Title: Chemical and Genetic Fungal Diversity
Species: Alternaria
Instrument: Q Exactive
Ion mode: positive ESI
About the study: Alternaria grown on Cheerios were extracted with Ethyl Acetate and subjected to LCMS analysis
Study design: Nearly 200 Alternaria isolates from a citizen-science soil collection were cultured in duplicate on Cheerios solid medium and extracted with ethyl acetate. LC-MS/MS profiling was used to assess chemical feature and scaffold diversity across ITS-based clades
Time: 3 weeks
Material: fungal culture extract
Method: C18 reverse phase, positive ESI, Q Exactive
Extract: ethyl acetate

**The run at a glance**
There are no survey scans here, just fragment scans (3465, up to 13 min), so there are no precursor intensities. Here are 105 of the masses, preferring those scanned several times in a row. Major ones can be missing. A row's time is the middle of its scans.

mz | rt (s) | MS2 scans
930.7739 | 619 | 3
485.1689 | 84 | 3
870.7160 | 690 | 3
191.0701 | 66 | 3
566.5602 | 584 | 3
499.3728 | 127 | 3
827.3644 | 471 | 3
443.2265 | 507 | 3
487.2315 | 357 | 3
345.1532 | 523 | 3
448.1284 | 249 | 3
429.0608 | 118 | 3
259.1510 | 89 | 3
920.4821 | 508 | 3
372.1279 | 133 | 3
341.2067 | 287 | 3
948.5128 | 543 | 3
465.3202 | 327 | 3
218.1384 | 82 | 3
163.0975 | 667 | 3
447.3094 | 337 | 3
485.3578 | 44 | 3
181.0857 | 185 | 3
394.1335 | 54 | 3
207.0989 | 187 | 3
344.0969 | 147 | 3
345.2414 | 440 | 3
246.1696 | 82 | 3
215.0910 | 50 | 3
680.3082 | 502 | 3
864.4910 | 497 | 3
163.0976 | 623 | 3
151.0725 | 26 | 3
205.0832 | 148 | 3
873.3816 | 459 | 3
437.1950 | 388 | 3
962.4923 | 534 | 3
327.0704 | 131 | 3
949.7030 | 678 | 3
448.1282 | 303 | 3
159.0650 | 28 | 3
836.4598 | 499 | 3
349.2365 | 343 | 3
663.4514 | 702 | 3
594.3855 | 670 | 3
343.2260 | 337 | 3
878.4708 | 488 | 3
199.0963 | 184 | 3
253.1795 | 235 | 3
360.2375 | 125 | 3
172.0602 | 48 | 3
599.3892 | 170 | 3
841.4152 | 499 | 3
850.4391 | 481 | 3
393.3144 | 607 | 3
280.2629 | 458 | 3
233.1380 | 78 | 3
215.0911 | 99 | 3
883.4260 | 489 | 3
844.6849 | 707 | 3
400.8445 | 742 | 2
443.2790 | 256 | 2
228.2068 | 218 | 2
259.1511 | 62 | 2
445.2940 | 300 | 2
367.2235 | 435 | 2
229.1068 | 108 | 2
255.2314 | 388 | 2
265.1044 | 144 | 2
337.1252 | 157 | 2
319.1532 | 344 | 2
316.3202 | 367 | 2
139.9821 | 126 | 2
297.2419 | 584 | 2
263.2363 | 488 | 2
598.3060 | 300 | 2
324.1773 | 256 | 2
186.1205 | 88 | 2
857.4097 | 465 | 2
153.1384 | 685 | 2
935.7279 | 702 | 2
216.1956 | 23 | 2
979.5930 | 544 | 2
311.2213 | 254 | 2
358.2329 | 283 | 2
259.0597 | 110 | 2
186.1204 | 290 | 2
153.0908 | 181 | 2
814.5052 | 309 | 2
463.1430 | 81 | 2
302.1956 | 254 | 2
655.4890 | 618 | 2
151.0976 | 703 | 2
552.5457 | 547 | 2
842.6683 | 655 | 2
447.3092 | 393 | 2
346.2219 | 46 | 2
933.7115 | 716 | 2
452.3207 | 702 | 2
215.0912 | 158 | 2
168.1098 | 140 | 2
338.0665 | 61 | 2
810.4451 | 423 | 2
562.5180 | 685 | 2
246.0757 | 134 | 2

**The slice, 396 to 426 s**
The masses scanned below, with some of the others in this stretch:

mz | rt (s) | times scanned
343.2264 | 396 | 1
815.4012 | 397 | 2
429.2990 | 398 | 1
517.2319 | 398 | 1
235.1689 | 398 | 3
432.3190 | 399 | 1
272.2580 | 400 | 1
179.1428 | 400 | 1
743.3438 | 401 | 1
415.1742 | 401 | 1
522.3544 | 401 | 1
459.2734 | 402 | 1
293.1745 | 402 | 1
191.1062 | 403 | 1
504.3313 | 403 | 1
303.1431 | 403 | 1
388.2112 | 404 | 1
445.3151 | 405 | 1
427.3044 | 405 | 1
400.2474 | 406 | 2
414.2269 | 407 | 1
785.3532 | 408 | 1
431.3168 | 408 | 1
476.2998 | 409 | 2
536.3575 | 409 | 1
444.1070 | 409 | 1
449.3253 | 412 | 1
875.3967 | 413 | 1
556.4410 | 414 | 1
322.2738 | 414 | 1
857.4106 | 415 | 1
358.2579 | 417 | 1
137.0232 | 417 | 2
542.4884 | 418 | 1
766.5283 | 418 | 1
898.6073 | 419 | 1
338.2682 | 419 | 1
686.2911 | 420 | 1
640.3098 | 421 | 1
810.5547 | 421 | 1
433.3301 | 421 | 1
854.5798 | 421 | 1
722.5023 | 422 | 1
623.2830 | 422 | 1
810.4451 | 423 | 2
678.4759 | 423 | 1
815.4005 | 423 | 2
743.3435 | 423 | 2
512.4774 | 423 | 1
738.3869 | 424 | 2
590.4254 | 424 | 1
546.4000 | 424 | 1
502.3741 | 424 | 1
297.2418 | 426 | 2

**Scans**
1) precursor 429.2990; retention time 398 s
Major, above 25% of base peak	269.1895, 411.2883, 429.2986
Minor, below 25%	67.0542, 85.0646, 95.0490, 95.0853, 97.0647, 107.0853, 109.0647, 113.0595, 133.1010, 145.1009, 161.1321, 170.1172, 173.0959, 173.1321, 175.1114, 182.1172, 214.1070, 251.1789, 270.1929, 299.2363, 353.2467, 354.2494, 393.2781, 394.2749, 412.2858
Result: The ion is C27H41O4+. Confidence 1.00. Class: Steroids and steroid derivatives.
Fragment ions: 85.0646 = C5H9O+; 97.0647 = C6H9O+; 109.0647 = C7H9O+; 113.0595 = C6H9O2+; 145.1009 = C11H13+; 161.1321 = C12H17+; 173.0959 = C12H13O+; 173.1321 = C13H17+; 251.1789 = C19H23+; 269.1895 = C19H25O+; 353.2467 = C24H33O2+ (C3H8O2 lost); 393.2781 = C27H37O2+ (2 H2O lost); 411.2883 = C27H39O3+ (H2O lost); 429.2986 = precursor

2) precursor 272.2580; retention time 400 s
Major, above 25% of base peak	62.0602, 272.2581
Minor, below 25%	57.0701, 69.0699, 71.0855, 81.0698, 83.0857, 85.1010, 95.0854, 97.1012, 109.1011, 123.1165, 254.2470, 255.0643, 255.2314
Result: Fragments are those of a N-acylethanolamine. Mass fits NAE 14:0, C16H33NO2, as [M+H]+.
Fragment ions: 57.0701 = C4H9+; 62.0602 = C2H8NO+; 71.0855 = C5H11+; 85.1010 = C6H13+; 95.0854 = C7H11+; 109.1011 = C8H13+; 255.2314 = C16H31O2+ (NH3 lost); 272.2581 = precursor

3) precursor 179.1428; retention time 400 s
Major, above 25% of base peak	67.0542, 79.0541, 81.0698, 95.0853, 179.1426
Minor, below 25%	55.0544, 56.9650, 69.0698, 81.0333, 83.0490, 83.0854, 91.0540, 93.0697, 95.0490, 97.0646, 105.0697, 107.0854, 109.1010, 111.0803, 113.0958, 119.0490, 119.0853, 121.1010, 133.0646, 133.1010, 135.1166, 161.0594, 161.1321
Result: The ion is C12H19O+. Confidence 0.99.
Fragment ions: 55.0544 = C4H7+; 67.0542 = C5H7+; 69.0698 = C5H9+; 79.0541 = C6H7+; 81.0333 = C5H5O+ (C7H14 lost); 81.0698 = C6H9+ (C6H10O lost); 83.0490 = C5H7O+ (C7H12 lost); 83.0854 = C6H11+ (C6H8O lost); 91.0540 = C7H7+ (C5H12O lost); 93.0697 = C7H9+ (C5H10O lost); 95.0490 = C6H7O+ (C6H12 lost); 95.0853 = C7H11+ (C5H8O lost); 97.0646 = C6H9O+ (C6H10 lost); 105.0697 = C8H9+ (C4H10O lost); 107.0854 = C8H11+ (C4H8O lost); 109.1010 = C8H13+ (C4H6O lost); 111.0803 = C7H11O+ (C5H8 lost); 113.0958 = C7H13O+ (C5H6 lost); 119.0853 = C9H11+ (C3H8O lost); 133.1010 = C10H13+ (C2H6O lost); 135.1166 = C10H15+ (C2H4O lost); 161.1321 = C12H17+ (H2O lost); 179.1426 = precursor

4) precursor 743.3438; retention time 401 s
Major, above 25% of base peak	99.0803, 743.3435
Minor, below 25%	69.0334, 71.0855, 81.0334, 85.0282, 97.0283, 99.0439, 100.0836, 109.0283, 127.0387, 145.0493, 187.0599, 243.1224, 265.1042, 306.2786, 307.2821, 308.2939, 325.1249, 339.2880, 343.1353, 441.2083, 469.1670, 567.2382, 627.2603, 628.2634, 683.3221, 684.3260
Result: Likely formula C34H56O16 ([M+Na]+, ion C34H56NaO16+). Confidence 0.93. Class: Saccharolipids.
Fragment ions: 69.0334 = C4H5O+; 71.0855 = C5H11+; 81.0334 = C5H5O+; 85.0282 = C4H5O2+; 97.0283 = C5H5O2+; 99.0439 = C5H7O2+; 99.0803 = C6H11O+; 109.0283 = C6H5O2+; 127.0387 = C6H7O3+; 145.0493 = C6H9O4+; 187.0599 = C8H11O5+; 243.1224 = C12H19O5+; 265.1042 = C12H18NaO5+; 325.1249 = C14H22NaO7+; 339.2880 = C21H39O3+; 343.1353 = C14H24NaO8+; 441.2083 = C20H34NaO9+; 469.1670 = C20H30NaO11+; 627.2603 = C28H44NaO14+; 683.3221 = C32H52NaO14+ (C2H4O2 lost); 743.3435 = precursor

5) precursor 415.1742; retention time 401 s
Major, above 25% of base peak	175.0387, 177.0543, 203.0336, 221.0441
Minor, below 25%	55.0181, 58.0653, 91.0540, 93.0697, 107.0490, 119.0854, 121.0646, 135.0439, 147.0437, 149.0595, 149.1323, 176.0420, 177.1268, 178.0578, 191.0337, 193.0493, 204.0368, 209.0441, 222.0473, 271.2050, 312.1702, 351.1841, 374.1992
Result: The ion is C23H27O7+. Confidence 0.95.
Fragment ions: 107.0490 = C7H7O+; 119.0854 = C9H11+; 121.0646 = C8H9O+; 149.0595 = C9H9O2+; 175.0387 = C10H7O3+; 177.0543 = C10H9O3+; 191.0337 = C10H7O4+; 193.0493 = C10H9O4+; 203.0336 = C11H7O4+; 209.0441 = C10H9O5+; 221.0441 = C11H9O5+

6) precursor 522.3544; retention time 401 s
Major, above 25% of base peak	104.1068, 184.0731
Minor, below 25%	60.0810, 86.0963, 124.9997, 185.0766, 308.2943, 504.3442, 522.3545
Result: Fragments are those of a lysophosphatidylcholine. Mass fits LPC 18:1, C26H52NO7P, as [M+H]+.
Fragment ions: 86.0963 = C5H12N+; 104.1068 = C5H14NO+; 124.9997 = C2H6O4P+; 184.0731 = C5H15NO4P+; 504.3442 = C26H51NO6P+ (H2O lost); 522.3545 = precursor

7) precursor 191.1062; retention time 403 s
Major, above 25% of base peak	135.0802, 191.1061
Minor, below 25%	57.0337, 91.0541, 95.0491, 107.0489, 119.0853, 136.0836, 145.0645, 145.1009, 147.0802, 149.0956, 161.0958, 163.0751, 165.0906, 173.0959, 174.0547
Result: The ion is C12H15O2+. Confidence 1.00.
Fragment ions: 57.0337 = C3H5O+; 107.0489 = C7H7O+ (C5H8O lost); 135.0802 = C9H11O+ (C3H4O lost); 147.0802 = C10H11O+ (C2H4O lost); 191.1061 = precursor

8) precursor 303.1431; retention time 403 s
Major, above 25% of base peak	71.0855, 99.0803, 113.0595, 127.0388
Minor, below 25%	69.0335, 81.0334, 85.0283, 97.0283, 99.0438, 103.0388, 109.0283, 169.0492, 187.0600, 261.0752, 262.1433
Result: The ion is C14H23O7+. Confidence 0.99.
Fragment ions: 69.0335 = C4H5O+; 71.0855 = C5H11+; 81.0334 = C5H5O+; 85.0283 = C4H5O2+; 97.0283 = C5H5O2+; 99.0803 = C6H11O+; 103.0388 = C4H7O3+; 109.0283 = C6H5O2+; 113.0595 = C6H9O2+; 127.0388 = C6H7O3+; 169.0492 = C8H9O4+; 187.0600 = C8H11O5+

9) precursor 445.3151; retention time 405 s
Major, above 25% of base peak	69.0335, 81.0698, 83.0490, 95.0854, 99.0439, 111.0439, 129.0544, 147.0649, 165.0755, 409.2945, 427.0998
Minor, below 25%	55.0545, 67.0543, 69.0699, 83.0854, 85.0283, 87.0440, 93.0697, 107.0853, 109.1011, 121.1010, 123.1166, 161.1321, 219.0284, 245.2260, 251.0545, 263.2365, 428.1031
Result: A weak lead: FA 18:2 ester of mannitol, C24H44O7, [M+H]+. Confidence 0.51.
Fragment ions: 55.0545 = C4H7+; 67.0543 = C5H7+; 69.0335 = C4H5O+; 69.0699 = C5H9+; 81.0698 = C6H9+; 83.0490 = C5H7O+; 83.0854 = C6H11+; 85.0283 = C4H5O2+; 87.0440 = C4H7O2+; 93.0697 = C7H9+; 95.0854 = C7H11+; 99.0439 = C5H7O2+; 107.0853 = C8H11+; 109.1011 = C8H13+; 111.0439 = C6H7O2+; 123.1166 = C9H15+; 129.0544 = C6H9O3+; 147.0649 = C6H11O4+; 161.1321 = C12H17+; 165.0755 = C6H13O5+; 263.2365 = C18H31O+; 409.2945 = C24H41O5+ (2 H2O lost)

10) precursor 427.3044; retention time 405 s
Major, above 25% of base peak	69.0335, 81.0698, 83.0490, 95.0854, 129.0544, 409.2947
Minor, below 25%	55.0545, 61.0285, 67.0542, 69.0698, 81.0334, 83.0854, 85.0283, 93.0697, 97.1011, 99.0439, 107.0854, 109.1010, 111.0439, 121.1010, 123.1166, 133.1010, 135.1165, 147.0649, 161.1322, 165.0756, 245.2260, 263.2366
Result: Elutes with scan 9, and the two masses fit one molecule, C24H44O7, as [M+H]+ there and [M+H-H2O]+ here. That would make the ion C24H43O6+.
Ranked candidates: 0.09 CCCCCC=CCC=CCCCCCCCC(=O)OC(CO)C1OCC(O)C1O as [M+H]+; 0.04 CCCCCCC(O)CC=CCCCCCCCC(=O)OC(CO)C1OCC(O)C1O as [M+H-H2O]+; 0.87 not listed
Fragment ions: 55.0545 = C4H7+; 61.0285 = C2H5O2+; 67.0542 = C5H7+; 69.0335 = C4H5O+; 69.0698 = C5H9+; 81.0334 = C5H5O+; 81.0698 = C6H9+; 83.0490 = C5H7O+; 83.0854 = C6H11+; 85.0283 = C4H5O2+; 93.0697 = C7H9+; 95.0854 = C7H11+; 97.1011 = C7H13+; 99.0439 = C5H7O2+; 107.0854 = C8H11+; 109.1010 = C8H13+; 111.0439 = C6H7O2+; 123.1166 = C9H15+; 129.0544 = C6H9O3+; 133.1010 = C10H13+; 135.1165 = C10H15+; 147.0649 = C6H11O4+; 161.1322 = C12H17+; 165.0756 = C6H13O5+; 245.2260 = C18H29+; 263.2366 = C18H31O+; 409.2947 = C24H41O5+ (H2O lost)

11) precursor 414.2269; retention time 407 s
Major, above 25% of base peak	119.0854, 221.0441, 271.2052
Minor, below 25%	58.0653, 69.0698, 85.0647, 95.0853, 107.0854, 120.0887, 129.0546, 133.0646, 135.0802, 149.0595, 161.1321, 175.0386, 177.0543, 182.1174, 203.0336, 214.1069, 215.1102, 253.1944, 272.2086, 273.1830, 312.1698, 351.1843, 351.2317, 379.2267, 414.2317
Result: The ion is C24H32NO5+. Confidence 0.93.
Fragment ions: 58.0653 = C3H8N+; 107.0854 = C8H11+; 119.0854 = C9H11+; 129.0546 = C6H9O3+; 133.0646 = C9H9O+; 135.0802 = C9H11O+; 149.0595 = C9H9O2+; 161.1321 = C12H17+; 175.0386 = C10H7O3+; 177.0543 = C10H9O3+; 182.1174 = C10H16NO2+; 203.0336 = C11H7O4+; 214.1069 = C10H16NO4+; 221.0441 = C11H9O5+; 253.1944 = C19H25+; 271.2052 = C19H27O+; 414.2317 = precursor

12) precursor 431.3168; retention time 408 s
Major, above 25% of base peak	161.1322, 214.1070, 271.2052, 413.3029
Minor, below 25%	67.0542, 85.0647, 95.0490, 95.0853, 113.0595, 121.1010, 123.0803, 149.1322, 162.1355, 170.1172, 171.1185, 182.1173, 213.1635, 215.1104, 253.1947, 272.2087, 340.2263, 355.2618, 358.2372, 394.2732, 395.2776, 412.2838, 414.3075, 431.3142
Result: Likely formula C27H42O4 ([M+H]+, ion C27H43O4+). Confidence 0.93. Class: Steroids and steroid derivatives.
Fragment ions: 85.0647 = C5H9O+; 113.0595 = C6H9O2+; 161.1322 = C12H17+; 253.1947 = C19H25+; 271.2052 = C19H27O+; 355.2618 = C24H35O2+ (C3H8O2 lost); 431.3142 = precursor

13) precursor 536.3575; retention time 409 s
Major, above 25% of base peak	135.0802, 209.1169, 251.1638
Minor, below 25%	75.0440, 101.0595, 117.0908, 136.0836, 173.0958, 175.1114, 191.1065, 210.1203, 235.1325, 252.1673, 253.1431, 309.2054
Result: Likely formula C30H46O7 ([M+NH4]+, ion C30H50NO7+). Confidence 0.97. Class: Benzene and substituted derivatives.
Fragment ions: 75.0440 = C3H7O2+; 117.0908 = C6H13O2+; 135.0802 = C9H11O+; 173.0958 = C12H13O+; 191.1065 = C12H15O2+; 209.1169 = C12H17O3+; 251.1638 = C15H23O3+; 309.2054 = C18H29O4+

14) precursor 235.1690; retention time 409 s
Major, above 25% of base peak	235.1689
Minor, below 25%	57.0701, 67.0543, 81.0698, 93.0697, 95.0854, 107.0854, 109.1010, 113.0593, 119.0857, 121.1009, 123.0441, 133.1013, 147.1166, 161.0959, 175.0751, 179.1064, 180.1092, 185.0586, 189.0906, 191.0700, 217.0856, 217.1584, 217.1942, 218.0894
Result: Likely formula C15H22O2 ([M+H]+, ion C15H23O2+). Confidence 0.95.
Ranked candidates for C15H22O2 [M+H]+: 0.38 3,5-Ditert-butyl-4-hydroxybenzaldehyde, CC(C)(C)c1cc(C=O)cc(C(C)(C)C)c1O; 0.19 3,5-Di-tert-butylsalicylaldehyde, CC(C)(C)c1cc(C=O)c(O)c(C(C)(C)C)c1; 0.04 3,5-Di-tert-butylbenzoic acid, CC(C)(C)c1cc(C(=O)O)cc(C(C)(C)C)c1; 0.39 not listed
Fragment ions: 57.0701 = C4H9+; 81.0698 = C6H9+; 93.0697 = C7H9+; 95.0854 = C7H11+; 107.0854 = C8H11+; 109.1010 = C8H13+; 119.0857 = C9H11+; 123.0441 = C7H7O2+; 133.1013 = C10H13+; 161.0959 = C11H13O+ (C4H10O lost); 179.1064 = C11H15O2+ (C4H8 lost); 235.1689 = precursor

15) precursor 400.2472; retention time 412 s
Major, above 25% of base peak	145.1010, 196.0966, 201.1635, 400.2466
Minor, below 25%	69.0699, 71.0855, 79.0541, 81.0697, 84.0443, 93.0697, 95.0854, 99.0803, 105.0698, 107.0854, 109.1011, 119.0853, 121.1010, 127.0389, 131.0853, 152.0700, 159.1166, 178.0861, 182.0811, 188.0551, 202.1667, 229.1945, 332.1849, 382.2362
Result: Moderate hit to Altersetin, O=C1C(=C(O)C2(C)C(C=CC=CC)C=CC3CC(C)CCC32)C(O)=NC1C(C)O; C24H33NO4 as [M+H]+. The formula is firmer than the structure. Ambiguous: CC=CC=CC1C=CC2CC(C)CCC2C1(C)C(=O)c1c(O)[nH]c(C(C)O)c1O fits too. Belongs to Organoheterocyclic compounds / Pyrrolines.
Fragment ions: 79.0541 = C6H7+; 81.0697 = C6H9+; 84.0443 = C4H6NO+; 93.0697 = C7H9+; 95.0854 = C7H11+; 105.0698 = C8H9+; 107.0854 = C8H11+; 109.1011 = C8H13+; 119.0853 = C9H11+; 131.0853 = C10H11+; 145.1010 = C11H13+; 152.0700 = C8H10NO2+; 159.1166 = C12H15+; 178.0861 = C10H12NO2+; 182.0811 = C9H12NO3+; 196.0966 = C10H14NO3+; 201.1635 = C15H21+; 332.1849 = C19H26NO4+ (C5H8 lost); 382.2362 = C24H32NO3+ (H2O lost); 400.2466 = precursor

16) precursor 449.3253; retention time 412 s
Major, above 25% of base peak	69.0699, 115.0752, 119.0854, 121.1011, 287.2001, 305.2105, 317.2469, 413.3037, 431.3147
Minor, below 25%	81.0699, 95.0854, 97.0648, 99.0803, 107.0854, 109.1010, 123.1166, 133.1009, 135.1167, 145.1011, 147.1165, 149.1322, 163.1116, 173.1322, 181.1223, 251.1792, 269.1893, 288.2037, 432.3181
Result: The ion is C27H45O5+. Confidence 1.00.
Fragment ions: 69.0699 = C5H9+; 81.0699 = C6H9+; 95.0854 = C7H11+; 97.0648 = C6H9O+; 99.0803 = C6H11O+; 107.0854 = C8H11+; 109.1010 = C8H13+; 115.0752 = C6H11O2+; 119.0854 = C9H11+; 123.1166 = C9H15+; 133.1009 = C10H13+; 135.1167 = C10H15+; 145.1011 = C11H13+; 147.1165 = C11H15+; 149.1322 = C11H17+; 163.1116 = C11H15O+; 173.1322 = C13H17+; 181.1223 = C11H17O2+; 287.2001 = C19H27O2+; 305.2105 = C19H29O3+; 317.2469 = C21H33O2+; 413.3037 = C27H41O3+ (2 H2O lost); 431.3147 = C27H43O4+ (H2O lost)

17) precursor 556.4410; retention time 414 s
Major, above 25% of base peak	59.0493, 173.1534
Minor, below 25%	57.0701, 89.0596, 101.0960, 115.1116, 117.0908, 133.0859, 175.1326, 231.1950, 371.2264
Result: Likely formula C28H58O9 ([M+NH4]+, ion C28H62NO9+). Confidence 0.98. Class: Organooxygen compounds.
Ranked candidates for C28H58O9 [M+NH4]+: 0.49 CCCCOCC(C)OCC(C)OCC(C)OCC(C)OCC(C)OCC(C)OCC(C)OCC(C)O; 0.08 CCCCOC(C)COC(C)COC(C)COC(C)COC(C)COC(C)COC(C)COC(C)CO; 0.43 not listed
Fragment ions: 57.0701 = C4H9+; 59.0493 = C3H7O+; 89.0596 = C4H9O2+; 115.1116 = C7H15O+; 117.0908 = C6H13O2+; 173.1534 = C10H21O2+; 231.1950 = C13H27O3+

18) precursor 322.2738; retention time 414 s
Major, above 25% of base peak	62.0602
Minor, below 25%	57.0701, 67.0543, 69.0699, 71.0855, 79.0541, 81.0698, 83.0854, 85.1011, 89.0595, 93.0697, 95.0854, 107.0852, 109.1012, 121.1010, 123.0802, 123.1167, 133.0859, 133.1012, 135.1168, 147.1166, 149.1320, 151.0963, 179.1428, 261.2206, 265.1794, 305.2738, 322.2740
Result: N-acylethanolamine; NAE 18:3; C20H35NO2; [M+H]+.
Fragment ions: 57.0701 = C4H9+; 62.0602 = C2H8NO+; 67.0543 = C5H7+; 69.0699 = C5H9+; 71.0855 = C5H11+; 81.0698 = C6H9+; 83.0854 = C6H11+; 93.0697 = C7H9+; 95.0854 = C7H11+; 107.0852 = C8H11+; 109.1012 = C8H13+; 123.0802 = C8H11O+; 123.1167 = C9H15+; 133.1012 = C10H13+; 179.1428 = C12H19O+; 261.2206 = C18H29O+ (C2H7NO lost); 322.2740 = precursor

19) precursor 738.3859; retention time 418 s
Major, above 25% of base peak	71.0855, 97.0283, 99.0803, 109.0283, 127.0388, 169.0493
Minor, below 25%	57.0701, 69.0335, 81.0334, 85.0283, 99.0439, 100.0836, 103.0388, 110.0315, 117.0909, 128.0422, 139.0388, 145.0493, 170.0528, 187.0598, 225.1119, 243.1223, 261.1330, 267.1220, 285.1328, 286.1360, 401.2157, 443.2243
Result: Likely formula C34H56O16 ([M+NH4]+, ion C34H60NO16+). Confidence 0.97.
Fragment ions: 57.0701 = C4H9+; 69.0335 = C4H5O+; 71.0855 = C5H11+; 81.0334 = C5H5O+; 97.0283 = C5H5O2+; 99.0803 = C6H11O+; 103.0388 = C4H7O3+; 109.0283 = C6H5O2+; 127.0388 = C6H7O3+; 139.0388 = C7H7O3+; 145.0493 = C6H9O4+; 169.0493 = C8H9O4+; 187.0598 = C8H11O5+; 243.1223 = C12H19O5+; 261.1330 = C12H21O6+; 285.1328 = C14H21O6+; 401.2157 = C20H33O8+

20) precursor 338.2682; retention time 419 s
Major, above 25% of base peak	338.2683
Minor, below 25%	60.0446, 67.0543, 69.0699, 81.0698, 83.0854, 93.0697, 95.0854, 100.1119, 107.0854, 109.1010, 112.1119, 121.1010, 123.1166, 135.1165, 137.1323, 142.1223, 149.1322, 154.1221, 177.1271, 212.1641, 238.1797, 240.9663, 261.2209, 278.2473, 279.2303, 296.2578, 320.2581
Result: The ion is C20H36NO3+. Confidence 1.00.
Fragment ions: 60.0446 = C2H6NO+; 67.0543 = C5H7+; 69.0699 = C5H9+; 81.0698 = C6H9+; 83.0854 = C6H11+; 93.0697 = C7H9+; 95.0854 = C7H11+; 100.1119 = C6H14N+; 107.0854 = C8H11+; 109.1010 = C8H13+; 112.1119 = C7H14N+; 123.1166 = C9H15+; 135.1165 = C10H15+; 137.1323 = C10H17+; 142.1223 = C8H16NO+; 149.1322 = C11H17+; 154.1221 = C9H16NO+; 177.1271 = C12H17O+; 212.1641 = C12H22NO2+; 238.1797 = C14H24NO2+; 261.2209 = C18H29O+ (C2H7NO2 lost); 278.2473 = C18H32NO+ (C2H4O2 lost); 296.2578 = C18H34NO2+ (C2H2O lost); 320.2581 = C20H34NO2+ (H2O lost); 338.2683 = precursor

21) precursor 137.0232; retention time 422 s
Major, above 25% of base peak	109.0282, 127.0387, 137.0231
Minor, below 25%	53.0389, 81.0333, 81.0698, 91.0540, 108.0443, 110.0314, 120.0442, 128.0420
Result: The ion is C7H5O3+.

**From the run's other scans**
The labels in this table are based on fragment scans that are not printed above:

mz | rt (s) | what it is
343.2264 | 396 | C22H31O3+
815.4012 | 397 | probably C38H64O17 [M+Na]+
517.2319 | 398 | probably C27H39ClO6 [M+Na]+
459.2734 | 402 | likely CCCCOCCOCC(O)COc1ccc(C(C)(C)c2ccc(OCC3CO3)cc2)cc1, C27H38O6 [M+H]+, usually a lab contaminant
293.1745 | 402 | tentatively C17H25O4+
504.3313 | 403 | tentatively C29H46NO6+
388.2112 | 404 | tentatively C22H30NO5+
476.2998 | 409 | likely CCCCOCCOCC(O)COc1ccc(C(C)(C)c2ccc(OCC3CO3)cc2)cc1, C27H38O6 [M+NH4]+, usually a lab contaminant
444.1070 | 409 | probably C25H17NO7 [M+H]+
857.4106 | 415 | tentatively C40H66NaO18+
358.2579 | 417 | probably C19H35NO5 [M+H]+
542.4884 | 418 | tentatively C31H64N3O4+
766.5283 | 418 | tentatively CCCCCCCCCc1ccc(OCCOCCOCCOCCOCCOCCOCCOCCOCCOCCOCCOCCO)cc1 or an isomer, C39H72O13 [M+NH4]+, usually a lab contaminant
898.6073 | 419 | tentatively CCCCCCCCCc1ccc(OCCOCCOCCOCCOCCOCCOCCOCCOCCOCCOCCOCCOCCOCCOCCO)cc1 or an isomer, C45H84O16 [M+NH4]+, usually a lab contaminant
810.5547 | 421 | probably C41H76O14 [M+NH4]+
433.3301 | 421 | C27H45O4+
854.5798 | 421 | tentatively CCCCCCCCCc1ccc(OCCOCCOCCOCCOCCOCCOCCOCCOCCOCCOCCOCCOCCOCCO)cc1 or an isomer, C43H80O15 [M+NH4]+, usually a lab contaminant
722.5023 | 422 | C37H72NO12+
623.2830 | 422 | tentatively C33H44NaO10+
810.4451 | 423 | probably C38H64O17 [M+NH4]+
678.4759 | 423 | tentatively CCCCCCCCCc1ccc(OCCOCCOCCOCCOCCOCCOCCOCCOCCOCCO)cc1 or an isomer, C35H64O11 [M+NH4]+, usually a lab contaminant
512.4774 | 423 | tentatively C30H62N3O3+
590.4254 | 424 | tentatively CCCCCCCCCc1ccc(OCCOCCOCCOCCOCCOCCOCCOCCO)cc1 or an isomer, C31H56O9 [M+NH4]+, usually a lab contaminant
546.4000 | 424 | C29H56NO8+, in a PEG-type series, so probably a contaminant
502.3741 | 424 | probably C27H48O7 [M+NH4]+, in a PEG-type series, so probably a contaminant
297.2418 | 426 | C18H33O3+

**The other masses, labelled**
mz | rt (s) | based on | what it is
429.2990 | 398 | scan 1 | C27H41O4+
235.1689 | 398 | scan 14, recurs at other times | probably C15H22O2 [M+H]+ (perhaps background, or a peak's tail)
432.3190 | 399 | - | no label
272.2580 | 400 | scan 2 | NAE 14:0, C16H33NO2 [M+H]+
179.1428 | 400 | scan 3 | C12H19O+
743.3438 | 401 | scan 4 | probably C34H56O16 [M+Na]+
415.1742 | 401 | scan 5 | C23H27O7+
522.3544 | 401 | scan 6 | LPC 18:1, C26H52NO7P [M+H]+
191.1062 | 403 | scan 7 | C12H15O2+
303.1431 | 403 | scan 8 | C14H23O7+
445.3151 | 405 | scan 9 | tentatively FA 18:2 ester of mannitol, C24H44O7 [M+H]+
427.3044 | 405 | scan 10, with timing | probably [M+H-H2O]+ of the molecule that gives 445.3151 (tentatively FA 18:2 ester of mannitol)
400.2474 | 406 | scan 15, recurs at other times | tentatively Altersetin or an isomer, C24H33NO4 [M+H]+ (perhaps background, or a peak's tail)
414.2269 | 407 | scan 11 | C24H32NO5+
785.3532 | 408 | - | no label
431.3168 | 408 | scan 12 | probably C27H42O4 [M+H]+
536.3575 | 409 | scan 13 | probably C30H46O7 [M+NH4]+
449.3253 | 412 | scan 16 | C27H45O5+
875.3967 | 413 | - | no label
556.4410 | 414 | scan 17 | probably C28H58O9 [M+NH4]+
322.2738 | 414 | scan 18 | NAE 18:3, C20H35NO2 [M+H]+
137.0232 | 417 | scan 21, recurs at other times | probably C7H5O3+ (perhaps background, or a peak's tail)
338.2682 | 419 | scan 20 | C20H36NO3+
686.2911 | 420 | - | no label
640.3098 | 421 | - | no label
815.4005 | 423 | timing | probably [M+Na]+ of the molecule that gives 810.4451 (C38H64O17)
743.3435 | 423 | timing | probably [M+Na]+ of the molecule that gives 738.3869 (C34H56O16)
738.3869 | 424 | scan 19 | probably C34H56O16 [M+NH4]+

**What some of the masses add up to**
- At 405 s, 2 masses probably come from one molecule, tentatively FA 18:2 ester of mannitol (C24H44O7): 445.3151 [M+H]+ and 427.3044 [M+H-H2O]+.
- At 423 s, 2 masses probably come from one molecule, C38H64O17: 810.4451 [M+NH4]+ and 815.4005 [M+Na]+.
- At 424 s, 2 masses probably come from one molecule, C34H56O16: 738.3869 [M+NH4]+ and 743.3435 [M+Na]+.